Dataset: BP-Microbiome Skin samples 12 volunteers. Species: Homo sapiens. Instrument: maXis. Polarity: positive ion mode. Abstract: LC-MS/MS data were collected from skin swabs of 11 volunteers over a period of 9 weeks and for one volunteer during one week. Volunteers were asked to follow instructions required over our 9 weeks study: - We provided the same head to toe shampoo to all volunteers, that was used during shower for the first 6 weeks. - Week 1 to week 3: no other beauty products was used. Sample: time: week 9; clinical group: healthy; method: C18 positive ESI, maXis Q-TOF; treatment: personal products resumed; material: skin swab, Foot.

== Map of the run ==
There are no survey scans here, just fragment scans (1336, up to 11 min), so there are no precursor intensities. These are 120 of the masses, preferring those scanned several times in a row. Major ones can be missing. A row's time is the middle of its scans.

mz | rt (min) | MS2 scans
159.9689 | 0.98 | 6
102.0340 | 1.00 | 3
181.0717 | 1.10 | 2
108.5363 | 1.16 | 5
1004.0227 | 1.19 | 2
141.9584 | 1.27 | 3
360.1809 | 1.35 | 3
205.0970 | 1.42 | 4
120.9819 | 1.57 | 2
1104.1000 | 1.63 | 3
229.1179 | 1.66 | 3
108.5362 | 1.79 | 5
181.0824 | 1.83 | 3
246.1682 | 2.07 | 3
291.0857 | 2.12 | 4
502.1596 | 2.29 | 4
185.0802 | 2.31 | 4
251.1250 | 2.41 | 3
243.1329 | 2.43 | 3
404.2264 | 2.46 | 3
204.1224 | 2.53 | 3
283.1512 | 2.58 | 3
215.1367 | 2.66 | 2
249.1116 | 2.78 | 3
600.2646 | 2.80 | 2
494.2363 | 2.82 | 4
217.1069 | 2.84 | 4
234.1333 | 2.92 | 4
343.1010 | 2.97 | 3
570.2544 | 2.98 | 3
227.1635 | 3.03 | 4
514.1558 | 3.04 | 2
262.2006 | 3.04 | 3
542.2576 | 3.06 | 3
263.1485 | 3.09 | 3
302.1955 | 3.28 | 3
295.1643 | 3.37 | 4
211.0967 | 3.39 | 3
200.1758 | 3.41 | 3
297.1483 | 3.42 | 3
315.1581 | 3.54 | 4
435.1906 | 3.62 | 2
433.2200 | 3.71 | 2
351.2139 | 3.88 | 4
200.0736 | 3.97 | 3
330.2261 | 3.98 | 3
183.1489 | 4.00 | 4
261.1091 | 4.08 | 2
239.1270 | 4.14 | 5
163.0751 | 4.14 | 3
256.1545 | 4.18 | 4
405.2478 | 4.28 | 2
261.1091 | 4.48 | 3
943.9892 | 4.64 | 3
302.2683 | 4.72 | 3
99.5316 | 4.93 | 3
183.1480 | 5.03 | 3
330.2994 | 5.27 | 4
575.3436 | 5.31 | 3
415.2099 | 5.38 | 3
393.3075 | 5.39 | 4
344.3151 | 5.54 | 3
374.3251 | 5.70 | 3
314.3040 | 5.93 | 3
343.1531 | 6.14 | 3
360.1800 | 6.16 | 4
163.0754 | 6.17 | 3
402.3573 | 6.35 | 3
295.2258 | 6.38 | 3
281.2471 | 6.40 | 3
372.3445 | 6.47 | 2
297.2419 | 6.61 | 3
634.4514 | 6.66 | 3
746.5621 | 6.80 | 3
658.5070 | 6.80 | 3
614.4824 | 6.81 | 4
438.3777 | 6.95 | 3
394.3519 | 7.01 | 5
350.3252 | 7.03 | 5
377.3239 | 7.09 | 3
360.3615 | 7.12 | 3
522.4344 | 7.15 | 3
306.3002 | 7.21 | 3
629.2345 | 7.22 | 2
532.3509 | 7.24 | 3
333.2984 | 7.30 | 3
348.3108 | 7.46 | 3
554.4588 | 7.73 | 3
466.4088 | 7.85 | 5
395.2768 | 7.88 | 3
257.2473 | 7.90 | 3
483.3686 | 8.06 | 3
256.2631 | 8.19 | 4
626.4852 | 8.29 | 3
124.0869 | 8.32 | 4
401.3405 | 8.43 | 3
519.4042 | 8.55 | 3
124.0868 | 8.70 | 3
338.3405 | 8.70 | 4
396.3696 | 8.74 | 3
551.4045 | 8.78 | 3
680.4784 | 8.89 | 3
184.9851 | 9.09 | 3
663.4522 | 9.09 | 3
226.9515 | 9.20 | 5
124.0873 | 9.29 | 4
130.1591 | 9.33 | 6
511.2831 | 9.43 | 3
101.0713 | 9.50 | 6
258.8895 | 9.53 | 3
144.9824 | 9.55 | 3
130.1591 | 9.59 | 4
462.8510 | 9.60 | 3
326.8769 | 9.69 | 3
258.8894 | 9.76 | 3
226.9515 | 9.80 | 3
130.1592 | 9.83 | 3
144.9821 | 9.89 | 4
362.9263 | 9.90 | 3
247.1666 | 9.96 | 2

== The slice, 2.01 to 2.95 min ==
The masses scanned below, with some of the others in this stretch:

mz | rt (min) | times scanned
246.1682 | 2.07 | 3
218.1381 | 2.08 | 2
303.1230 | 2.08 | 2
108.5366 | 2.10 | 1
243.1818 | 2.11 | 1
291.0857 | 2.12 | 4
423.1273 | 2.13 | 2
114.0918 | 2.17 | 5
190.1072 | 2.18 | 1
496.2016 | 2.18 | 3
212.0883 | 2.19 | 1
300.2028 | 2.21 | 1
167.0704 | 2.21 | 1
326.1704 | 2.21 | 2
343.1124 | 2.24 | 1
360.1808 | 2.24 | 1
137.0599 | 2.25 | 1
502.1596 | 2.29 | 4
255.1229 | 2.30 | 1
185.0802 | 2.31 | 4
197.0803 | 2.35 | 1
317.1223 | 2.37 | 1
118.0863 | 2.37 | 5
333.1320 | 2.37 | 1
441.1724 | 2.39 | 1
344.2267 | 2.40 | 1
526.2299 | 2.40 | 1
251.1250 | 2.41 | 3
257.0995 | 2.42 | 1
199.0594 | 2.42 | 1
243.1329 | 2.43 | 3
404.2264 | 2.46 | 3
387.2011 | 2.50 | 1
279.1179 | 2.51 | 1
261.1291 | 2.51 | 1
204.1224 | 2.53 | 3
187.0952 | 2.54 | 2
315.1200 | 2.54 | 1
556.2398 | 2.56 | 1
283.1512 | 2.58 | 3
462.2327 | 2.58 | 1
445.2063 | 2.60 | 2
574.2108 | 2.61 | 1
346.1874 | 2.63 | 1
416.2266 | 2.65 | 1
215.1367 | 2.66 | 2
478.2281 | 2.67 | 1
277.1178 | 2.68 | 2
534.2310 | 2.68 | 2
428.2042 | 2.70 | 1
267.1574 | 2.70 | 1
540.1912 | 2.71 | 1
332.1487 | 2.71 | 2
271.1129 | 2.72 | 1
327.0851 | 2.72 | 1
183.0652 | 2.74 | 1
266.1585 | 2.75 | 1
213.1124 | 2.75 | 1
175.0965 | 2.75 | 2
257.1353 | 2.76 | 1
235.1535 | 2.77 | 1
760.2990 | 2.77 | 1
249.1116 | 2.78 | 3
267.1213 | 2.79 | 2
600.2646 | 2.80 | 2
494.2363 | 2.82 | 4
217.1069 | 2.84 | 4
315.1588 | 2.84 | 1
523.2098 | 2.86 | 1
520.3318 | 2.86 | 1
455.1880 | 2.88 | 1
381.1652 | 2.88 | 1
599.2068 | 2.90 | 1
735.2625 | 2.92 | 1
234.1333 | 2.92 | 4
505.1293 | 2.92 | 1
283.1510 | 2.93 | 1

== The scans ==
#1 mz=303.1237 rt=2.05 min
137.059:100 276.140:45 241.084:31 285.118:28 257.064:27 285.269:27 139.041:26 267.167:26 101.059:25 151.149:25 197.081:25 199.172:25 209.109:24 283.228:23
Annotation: Tentative composition C17H19O5+. Much of the strong signal is not assigned to this ion.

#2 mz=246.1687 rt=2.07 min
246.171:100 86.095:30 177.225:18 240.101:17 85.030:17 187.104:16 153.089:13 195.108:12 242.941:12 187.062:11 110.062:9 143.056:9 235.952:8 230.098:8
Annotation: Tentative composition C12H24NO4+. This scan alone may not settle the call.

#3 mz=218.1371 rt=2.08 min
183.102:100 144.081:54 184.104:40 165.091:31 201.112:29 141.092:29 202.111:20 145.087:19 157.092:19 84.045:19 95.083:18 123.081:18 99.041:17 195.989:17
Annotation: Tentative composition C10H20NO4+.
Peak assignments:
  84.045 C4H6NO+
  123.081 C8H11O+
  141.092 C8H13O2+
  165.091 C10H13O2+
  183.102 C10H15O3+
  201.112 C10H17O4+

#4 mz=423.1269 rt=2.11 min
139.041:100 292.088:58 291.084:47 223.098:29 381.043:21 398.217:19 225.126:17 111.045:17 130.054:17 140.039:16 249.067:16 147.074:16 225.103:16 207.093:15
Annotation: Tentative composition C20H23O10+. Much of the strong signal is not assigned to this ion.

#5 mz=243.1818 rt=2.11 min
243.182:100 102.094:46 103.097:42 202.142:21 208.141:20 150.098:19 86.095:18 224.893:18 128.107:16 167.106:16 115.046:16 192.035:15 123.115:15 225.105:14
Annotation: Low-mass fragments fit 103.097 C3H11N4+, 86.095 C5H12N+. Possible markers: 86.095 (leucine or isoleucine immonium).

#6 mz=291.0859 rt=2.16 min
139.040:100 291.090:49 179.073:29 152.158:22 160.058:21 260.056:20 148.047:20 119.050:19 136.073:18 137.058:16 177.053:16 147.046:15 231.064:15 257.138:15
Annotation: Likely formula C15H14O6 ([M+H]+, ion C15H15O6+). Much of the strong signal is not assigned to this ion.

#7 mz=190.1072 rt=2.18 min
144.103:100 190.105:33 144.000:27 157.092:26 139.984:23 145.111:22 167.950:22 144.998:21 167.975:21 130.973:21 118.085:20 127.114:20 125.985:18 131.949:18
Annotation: Tentative composition C8H16NO4+. Much of the strong signal is not assigned to this ion.

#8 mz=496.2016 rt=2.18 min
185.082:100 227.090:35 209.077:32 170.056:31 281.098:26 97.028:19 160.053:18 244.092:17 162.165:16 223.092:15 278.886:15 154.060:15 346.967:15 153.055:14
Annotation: [M+NH4]+ of C20H30O13; a weak lead is Kelampayoside A, COc1cc(OC2OC(COC3OCC(O)(CO)C3O)C(O)C(O)C2O)cc(OC)c1OC or something close to it.

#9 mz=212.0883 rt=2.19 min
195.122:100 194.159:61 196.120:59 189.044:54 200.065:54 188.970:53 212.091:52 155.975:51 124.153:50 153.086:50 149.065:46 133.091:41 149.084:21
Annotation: Ion formula C8H15NNaO4+; adduct and structure open. Another ion of the same compound would help confirm this. Much of the strong signal is not assigned to this ion.

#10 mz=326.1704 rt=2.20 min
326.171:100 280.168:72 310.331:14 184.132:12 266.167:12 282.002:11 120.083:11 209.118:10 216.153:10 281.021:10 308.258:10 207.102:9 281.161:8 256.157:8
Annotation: Tentative composition C15H24N3O5+. This scan alone may not settle the call.

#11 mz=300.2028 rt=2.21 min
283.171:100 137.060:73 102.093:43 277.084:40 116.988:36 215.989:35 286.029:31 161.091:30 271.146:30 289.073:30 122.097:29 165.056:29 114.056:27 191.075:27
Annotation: Ion formula C12H30NO7+; adduct and structure open. This scan alone may not settle the call. Much of the strong signal is not assigned to this ion.

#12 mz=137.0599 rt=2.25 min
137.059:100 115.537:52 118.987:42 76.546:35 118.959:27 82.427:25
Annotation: Tentative composition C8H9O2+. This scan alone may not settle the call. Much of the strong signal is not assigned to this ion.

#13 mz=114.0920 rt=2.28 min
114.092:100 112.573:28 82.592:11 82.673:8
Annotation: Ion formula C6H12NO+; adduct and structure open. This scan alone may not settle the call.

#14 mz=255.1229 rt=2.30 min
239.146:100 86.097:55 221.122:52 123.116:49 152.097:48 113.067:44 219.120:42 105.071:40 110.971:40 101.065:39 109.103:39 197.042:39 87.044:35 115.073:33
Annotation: Low-mass fragments fit 87.044 C4H7O2+, 86.097 C5H12N+. Possible markers: 86.097 (leucine or isoleucine immonium).

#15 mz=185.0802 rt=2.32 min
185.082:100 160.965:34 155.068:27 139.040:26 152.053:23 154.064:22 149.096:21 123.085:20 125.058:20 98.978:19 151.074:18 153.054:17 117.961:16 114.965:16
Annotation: Ion formula C9H13O4+; adduct and structure open. This scan alone may not settle the call.

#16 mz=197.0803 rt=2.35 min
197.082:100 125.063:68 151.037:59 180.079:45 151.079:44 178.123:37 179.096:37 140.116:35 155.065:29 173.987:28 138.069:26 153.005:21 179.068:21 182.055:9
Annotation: Tentative composition C10H13O4+. Much of the strong signal is not assigned to this ion.

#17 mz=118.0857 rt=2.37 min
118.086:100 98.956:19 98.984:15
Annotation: Ion formula C5H12NO2+; adduct and structure open. This scan alone may not settle the call.

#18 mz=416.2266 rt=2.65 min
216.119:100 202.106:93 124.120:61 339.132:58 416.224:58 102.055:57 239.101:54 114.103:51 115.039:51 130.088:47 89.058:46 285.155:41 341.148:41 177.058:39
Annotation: Low-mass fragments fit 130.088 C6H12NO2+, 115.039 C5H7O3+, 102.055 C4H8NO2+, 89.058 C4H9O2+. Possible markers: 89.058 (polyethylene glycol unit).

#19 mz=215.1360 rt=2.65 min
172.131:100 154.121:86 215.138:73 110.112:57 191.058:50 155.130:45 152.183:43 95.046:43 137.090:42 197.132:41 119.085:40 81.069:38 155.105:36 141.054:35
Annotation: Precursor loses HNCO to 172.131, C6H6 to 137.090.

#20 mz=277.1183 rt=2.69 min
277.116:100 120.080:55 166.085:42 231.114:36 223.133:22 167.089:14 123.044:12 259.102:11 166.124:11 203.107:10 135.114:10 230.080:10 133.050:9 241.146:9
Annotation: Likely formula C14H16N2O4 ([M+H]+, ion C14H17N2O4+).

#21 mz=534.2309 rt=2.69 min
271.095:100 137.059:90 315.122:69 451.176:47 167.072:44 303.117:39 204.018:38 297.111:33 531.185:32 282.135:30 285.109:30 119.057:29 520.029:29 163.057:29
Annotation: Tentative composition C27H36NO10+. This spectrum alone may not be enough to confirm it.
Peak assignments:
  137.059 C8H9O2+
  271.095 C16H15O4+
  282.135 C14H20NO5+
  297.111 C18H17O4+
  315.122 C18H19O5+
  451.176 C26H27O7+

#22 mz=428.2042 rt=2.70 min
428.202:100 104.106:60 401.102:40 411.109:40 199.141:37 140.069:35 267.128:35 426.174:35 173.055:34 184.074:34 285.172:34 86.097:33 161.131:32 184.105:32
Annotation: Low-mass fragments fit 104.106 C5H14NO+, 86.097 C5H12N+. Possible markers: 104.106 (choline).

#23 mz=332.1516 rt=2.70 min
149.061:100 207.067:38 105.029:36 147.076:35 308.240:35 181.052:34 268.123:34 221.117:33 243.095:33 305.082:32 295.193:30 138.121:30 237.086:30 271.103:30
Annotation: Tentative composition C18H22NO5+. This scan alone may not settle the call. Much of the strong signal is not assigned to this ion.

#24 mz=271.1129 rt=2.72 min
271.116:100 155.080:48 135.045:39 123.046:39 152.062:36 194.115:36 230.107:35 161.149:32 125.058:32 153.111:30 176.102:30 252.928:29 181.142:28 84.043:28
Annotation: Tentative composition C11H20NaO6+. Another ion of the same compound would help confirm this. Much of the strong signal is not assigned to this ion.

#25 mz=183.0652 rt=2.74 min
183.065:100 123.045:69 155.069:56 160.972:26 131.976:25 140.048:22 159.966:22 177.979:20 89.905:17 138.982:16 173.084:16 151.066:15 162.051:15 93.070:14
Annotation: Likely formula C9H10O4 ([M+H]+, ion C9H11O4+).

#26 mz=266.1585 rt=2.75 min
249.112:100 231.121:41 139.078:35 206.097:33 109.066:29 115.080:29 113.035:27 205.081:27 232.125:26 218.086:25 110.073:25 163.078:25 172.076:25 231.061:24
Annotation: Tentative composition C11H24NO6+. This scan alone may not settle the call. Much of the strong signal is not assigned to this ion.

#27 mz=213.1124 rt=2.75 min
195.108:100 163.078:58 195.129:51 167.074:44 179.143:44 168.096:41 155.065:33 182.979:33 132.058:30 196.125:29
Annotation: Tentative composition C11H17O4+. May be an in-source fragment. Much of the strong signal is not assigned to this ion.

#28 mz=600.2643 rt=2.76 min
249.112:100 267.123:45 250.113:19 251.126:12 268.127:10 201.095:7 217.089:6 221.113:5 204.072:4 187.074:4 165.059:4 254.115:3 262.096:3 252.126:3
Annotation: [M+NH4]+ of C28H38O13; a weak lead is Lyoniresinol 9'-glucoside, COc1cc(C2c3c(cc(OC)c(O)c3OC)CC(CO)C2COC2OC(CO)C(O)C(O)C2O)cc(OC)c1O or something close to it. Likely class: Lignan glycosides.
Peak assignments:
  187.074 C12H11O2+
  249.112 C14H17O4+
  251.126 C14H19O4+
  267.123 C14H19O5+

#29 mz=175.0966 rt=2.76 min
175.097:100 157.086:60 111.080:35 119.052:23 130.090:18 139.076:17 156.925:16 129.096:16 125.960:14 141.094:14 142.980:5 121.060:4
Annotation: Likely formula C8H14O4 ([M+H]+, ion C8H15O4+).
Peak assignments:
  111.080 C7H11O+
  139.076 C8H11O2+
  157.086 C8H13O3+
  175.097 C8H15O4+ (precursor)

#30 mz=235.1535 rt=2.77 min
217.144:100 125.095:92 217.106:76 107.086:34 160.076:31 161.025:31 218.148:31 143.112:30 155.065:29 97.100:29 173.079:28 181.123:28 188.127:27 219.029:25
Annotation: Precursor loses H2O to 217.144. Low-mass fragments fit 107.086 C8H11+, 97.100 C7H13+.

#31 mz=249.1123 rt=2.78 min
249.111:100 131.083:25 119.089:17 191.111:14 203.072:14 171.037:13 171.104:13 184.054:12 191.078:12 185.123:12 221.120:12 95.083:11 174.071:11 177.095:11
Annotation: Tentative composition C14H17O4+. This scan alone may not settle the call. Much of the strong signal is not assigned to this ion.

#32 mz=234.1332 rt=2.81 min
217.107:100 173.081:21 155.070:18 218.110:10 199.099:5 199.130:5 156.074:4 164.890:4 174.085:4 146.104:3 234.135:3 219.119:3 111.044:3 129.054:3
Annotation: [M+NH4]+ of C10H16O5, probably Lactone G (AA-DEG), O=C1CCCCC(=O)OCCOCCO1. This scan alone may not settle the call.
Peak assignments:
  155.070 C8H11O3+
  173.081 C8H13O4+
  217.107 C10H17O5+
  234.135 C10H20NO5+ (precursor)
Possible structures for C10H16O5 [M+NH4]+ (probability):
  Lactone G (AA-DEG), O=C1CCCCC(=O)OCCOCCO1, p=85%
  something else, p=15%

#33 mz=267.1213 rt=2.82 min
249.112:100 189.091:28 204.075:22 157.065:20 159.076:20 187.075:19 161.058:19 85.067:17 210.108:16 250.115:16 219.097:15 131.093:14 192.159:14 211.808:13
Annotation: Ion formula C14H19O5+; adduct and structure open. This scan alone may not settle the call.

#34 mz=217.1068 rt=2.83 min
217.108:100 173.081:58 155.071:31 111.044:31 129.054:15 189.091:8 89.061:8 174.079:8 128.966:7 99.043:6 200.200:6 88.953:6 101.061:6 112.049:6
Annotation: Appears at about the same time as scan 32, and together they fit one molecule, C10H16O5, as [M+NH4]+ there and [M+H]+ here. The ion is then C10H17O5+.
Peak assignments:
  89.061 C4H9O2+
  99.043 C5H7O2+
  111.044 C6H7O2+
  129.054 C6H9O3+
  155.071 C8H11O3+
  173.081 C8H13O4+
  217.108 C10H17O5+ (precursor)

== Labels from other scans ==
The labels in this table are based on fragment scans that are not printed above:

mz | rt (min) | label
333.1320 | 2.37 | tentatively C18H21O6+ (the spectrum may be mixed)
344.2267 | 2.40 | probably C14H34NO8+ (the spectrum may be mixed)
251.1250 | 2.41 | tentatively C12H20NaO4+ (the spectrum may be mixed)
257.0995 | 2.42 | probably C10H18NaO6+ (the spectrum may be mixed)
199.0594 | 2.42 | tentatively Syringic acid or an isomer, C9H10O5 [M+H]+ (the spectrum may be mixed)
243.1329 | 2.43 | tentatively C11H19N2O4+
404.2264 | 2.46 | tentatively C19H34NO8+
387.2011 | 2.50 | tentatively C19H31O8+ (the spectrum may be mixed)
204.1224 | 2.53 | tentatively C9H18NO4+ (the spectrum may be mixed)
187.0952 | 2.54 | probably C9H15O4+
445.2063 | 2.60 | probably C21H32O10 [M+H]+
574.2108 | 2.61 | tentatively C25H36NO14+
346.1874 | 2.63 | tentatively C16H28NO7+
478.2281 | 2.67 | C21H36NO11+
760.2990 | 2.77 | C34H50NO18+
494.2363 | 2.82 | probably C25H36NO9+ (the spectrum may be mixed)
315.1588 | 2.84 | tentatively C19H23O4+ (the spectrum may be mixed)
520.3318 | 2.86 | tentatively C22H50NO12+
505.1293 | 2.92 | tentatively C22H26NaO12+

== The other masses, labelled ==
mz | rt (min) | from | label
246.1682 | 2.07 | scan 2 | tentatively C12H24NO4+
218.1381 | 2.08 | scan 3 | tentatively C10H20NO4+
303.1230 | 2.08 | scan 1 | tentatively C17H19O5+ (the spectrum may be mixed)
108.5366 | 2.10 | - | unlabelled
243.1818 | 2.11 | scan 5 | unlabelled
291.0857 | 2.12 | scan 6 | probably C15H14O6 [M+H]+ (the spectrum may be mixed)
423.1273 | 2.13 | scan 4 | tentatively C20H23O10+ (the spectrum may be mixed)
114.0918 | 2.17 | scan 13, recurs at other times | probably C6H12NO+ (perhaps background, or a peak's tail)
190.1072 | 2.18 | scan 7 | tentatively C8H16NO4+ (the spectrum may be mixed)
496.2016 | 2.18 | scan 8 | tentatively Kelampayoside A or an isomer, C20H30O13 [M+NH4]+
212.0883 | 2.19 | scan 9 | probably C8H15NNaO4+ (the spectrum may be mixed)
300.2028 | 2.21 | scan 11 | probably C12H30NO7+ (the spectrum may be mixed)
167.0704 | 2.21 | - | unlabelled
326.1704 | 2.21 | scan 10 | tentatively C15H24N3O5+
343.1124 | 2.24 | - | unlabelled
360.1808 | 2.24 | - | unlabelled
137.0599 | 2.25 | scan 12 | tentatively C8H9O2+ (the spectrum may be mixed)
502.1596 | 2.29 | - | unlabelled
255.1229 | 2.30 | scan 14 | unlabelled
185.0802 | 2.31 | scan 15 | probably C9H13O4+
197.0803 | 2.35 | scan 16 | tentatively C10H13O4+ (the spectrum may be mixed)
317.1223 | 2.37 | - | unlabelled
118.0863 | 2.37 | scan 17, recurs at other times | probably C5H12NO2+ (perhaps background, or a peak's tail)
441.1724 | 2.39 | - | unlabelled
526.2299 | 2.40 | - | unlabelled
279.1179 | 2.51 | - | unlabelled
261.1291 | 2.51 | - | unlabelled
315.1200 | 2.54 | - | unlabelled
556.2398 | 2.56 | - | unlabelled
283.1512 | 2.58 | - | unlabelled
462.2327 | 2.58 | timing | probably [M+NH4]+ of the molecule that gives 445.2063 (C21H32O10)
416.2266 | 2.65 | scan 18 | unlabelled
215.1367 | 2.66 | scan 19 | unlabelled
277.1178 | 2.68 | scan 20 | probably C14H16N2O4 [M+H]+
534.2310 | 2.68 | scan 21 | tentatively C27H36NO10+
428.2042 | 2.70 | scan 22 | unlabelled
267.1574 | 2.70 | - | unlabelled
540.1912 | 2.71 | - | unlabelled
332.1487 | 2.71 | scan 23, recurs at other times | tentatively C18H22NO5+ (the spectrum may be mixed) (perhaps background, or a peak's tail)
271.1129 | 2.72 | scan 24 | tentatively C11H20NaO6+ (the spectrum may be mixed)
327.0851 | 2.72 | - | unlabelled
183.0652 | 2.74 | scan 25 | probably C9H10O4 [M+H]+
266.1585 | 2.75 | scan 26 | tentatively C11H24NO6+ (the spectrum may be mixed)
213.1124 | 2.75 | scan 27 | tentatively C11H17O4+ (the spectrum may be mixed)
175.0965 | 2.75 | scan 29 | probably C8H14O4 [M+H]+
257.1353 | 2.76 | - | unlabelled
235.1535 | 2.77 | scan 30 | unlabelled
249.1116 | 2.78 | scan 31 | tentatively C14H17O4+ (the spectrum may be mixed)
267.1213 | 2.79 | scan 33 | probably C14H19O5+
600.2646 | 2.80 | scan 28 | tentatively Lyoniresinol 9'-glucoside or an isomer, C28H38O13 [M+NH4]+
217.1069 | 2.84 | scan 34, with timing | probably [M+H]+ of the molecule that gives 234.1333 (likely Lactone G (AA-DEG)), usually a lab contaminant
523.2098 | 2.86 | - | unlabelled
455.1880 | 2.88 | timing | probably [2M+Na]+ of the molecule that gives 234.1333 (likely Lactone G (AA-DEG)), usually a lab contaminant
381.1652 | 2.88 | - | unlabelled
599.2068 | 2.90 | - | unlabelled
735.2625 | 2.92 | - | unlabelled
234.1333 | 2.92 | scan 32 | likely Lactone G (AA-DEG), C10H16O5 [M+NH4]+, usually a lab contaminant
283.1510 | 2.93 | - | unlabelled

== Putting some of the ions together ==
- At 2.60 min, 2 masses probably come from one molecule, C21H32O10: 445.2063 [M+H]+ and 462.2327 [M+NH4]+.
- At 2.92 min, 3 masses probably come from one molecule, likely Lactone G (AA-DEG) (C10H16O5), usually a lab contaminant: 234.1333 [M+NH4]+, 217.1069 [M+H]+ and 455.1880 [2M+Na]+.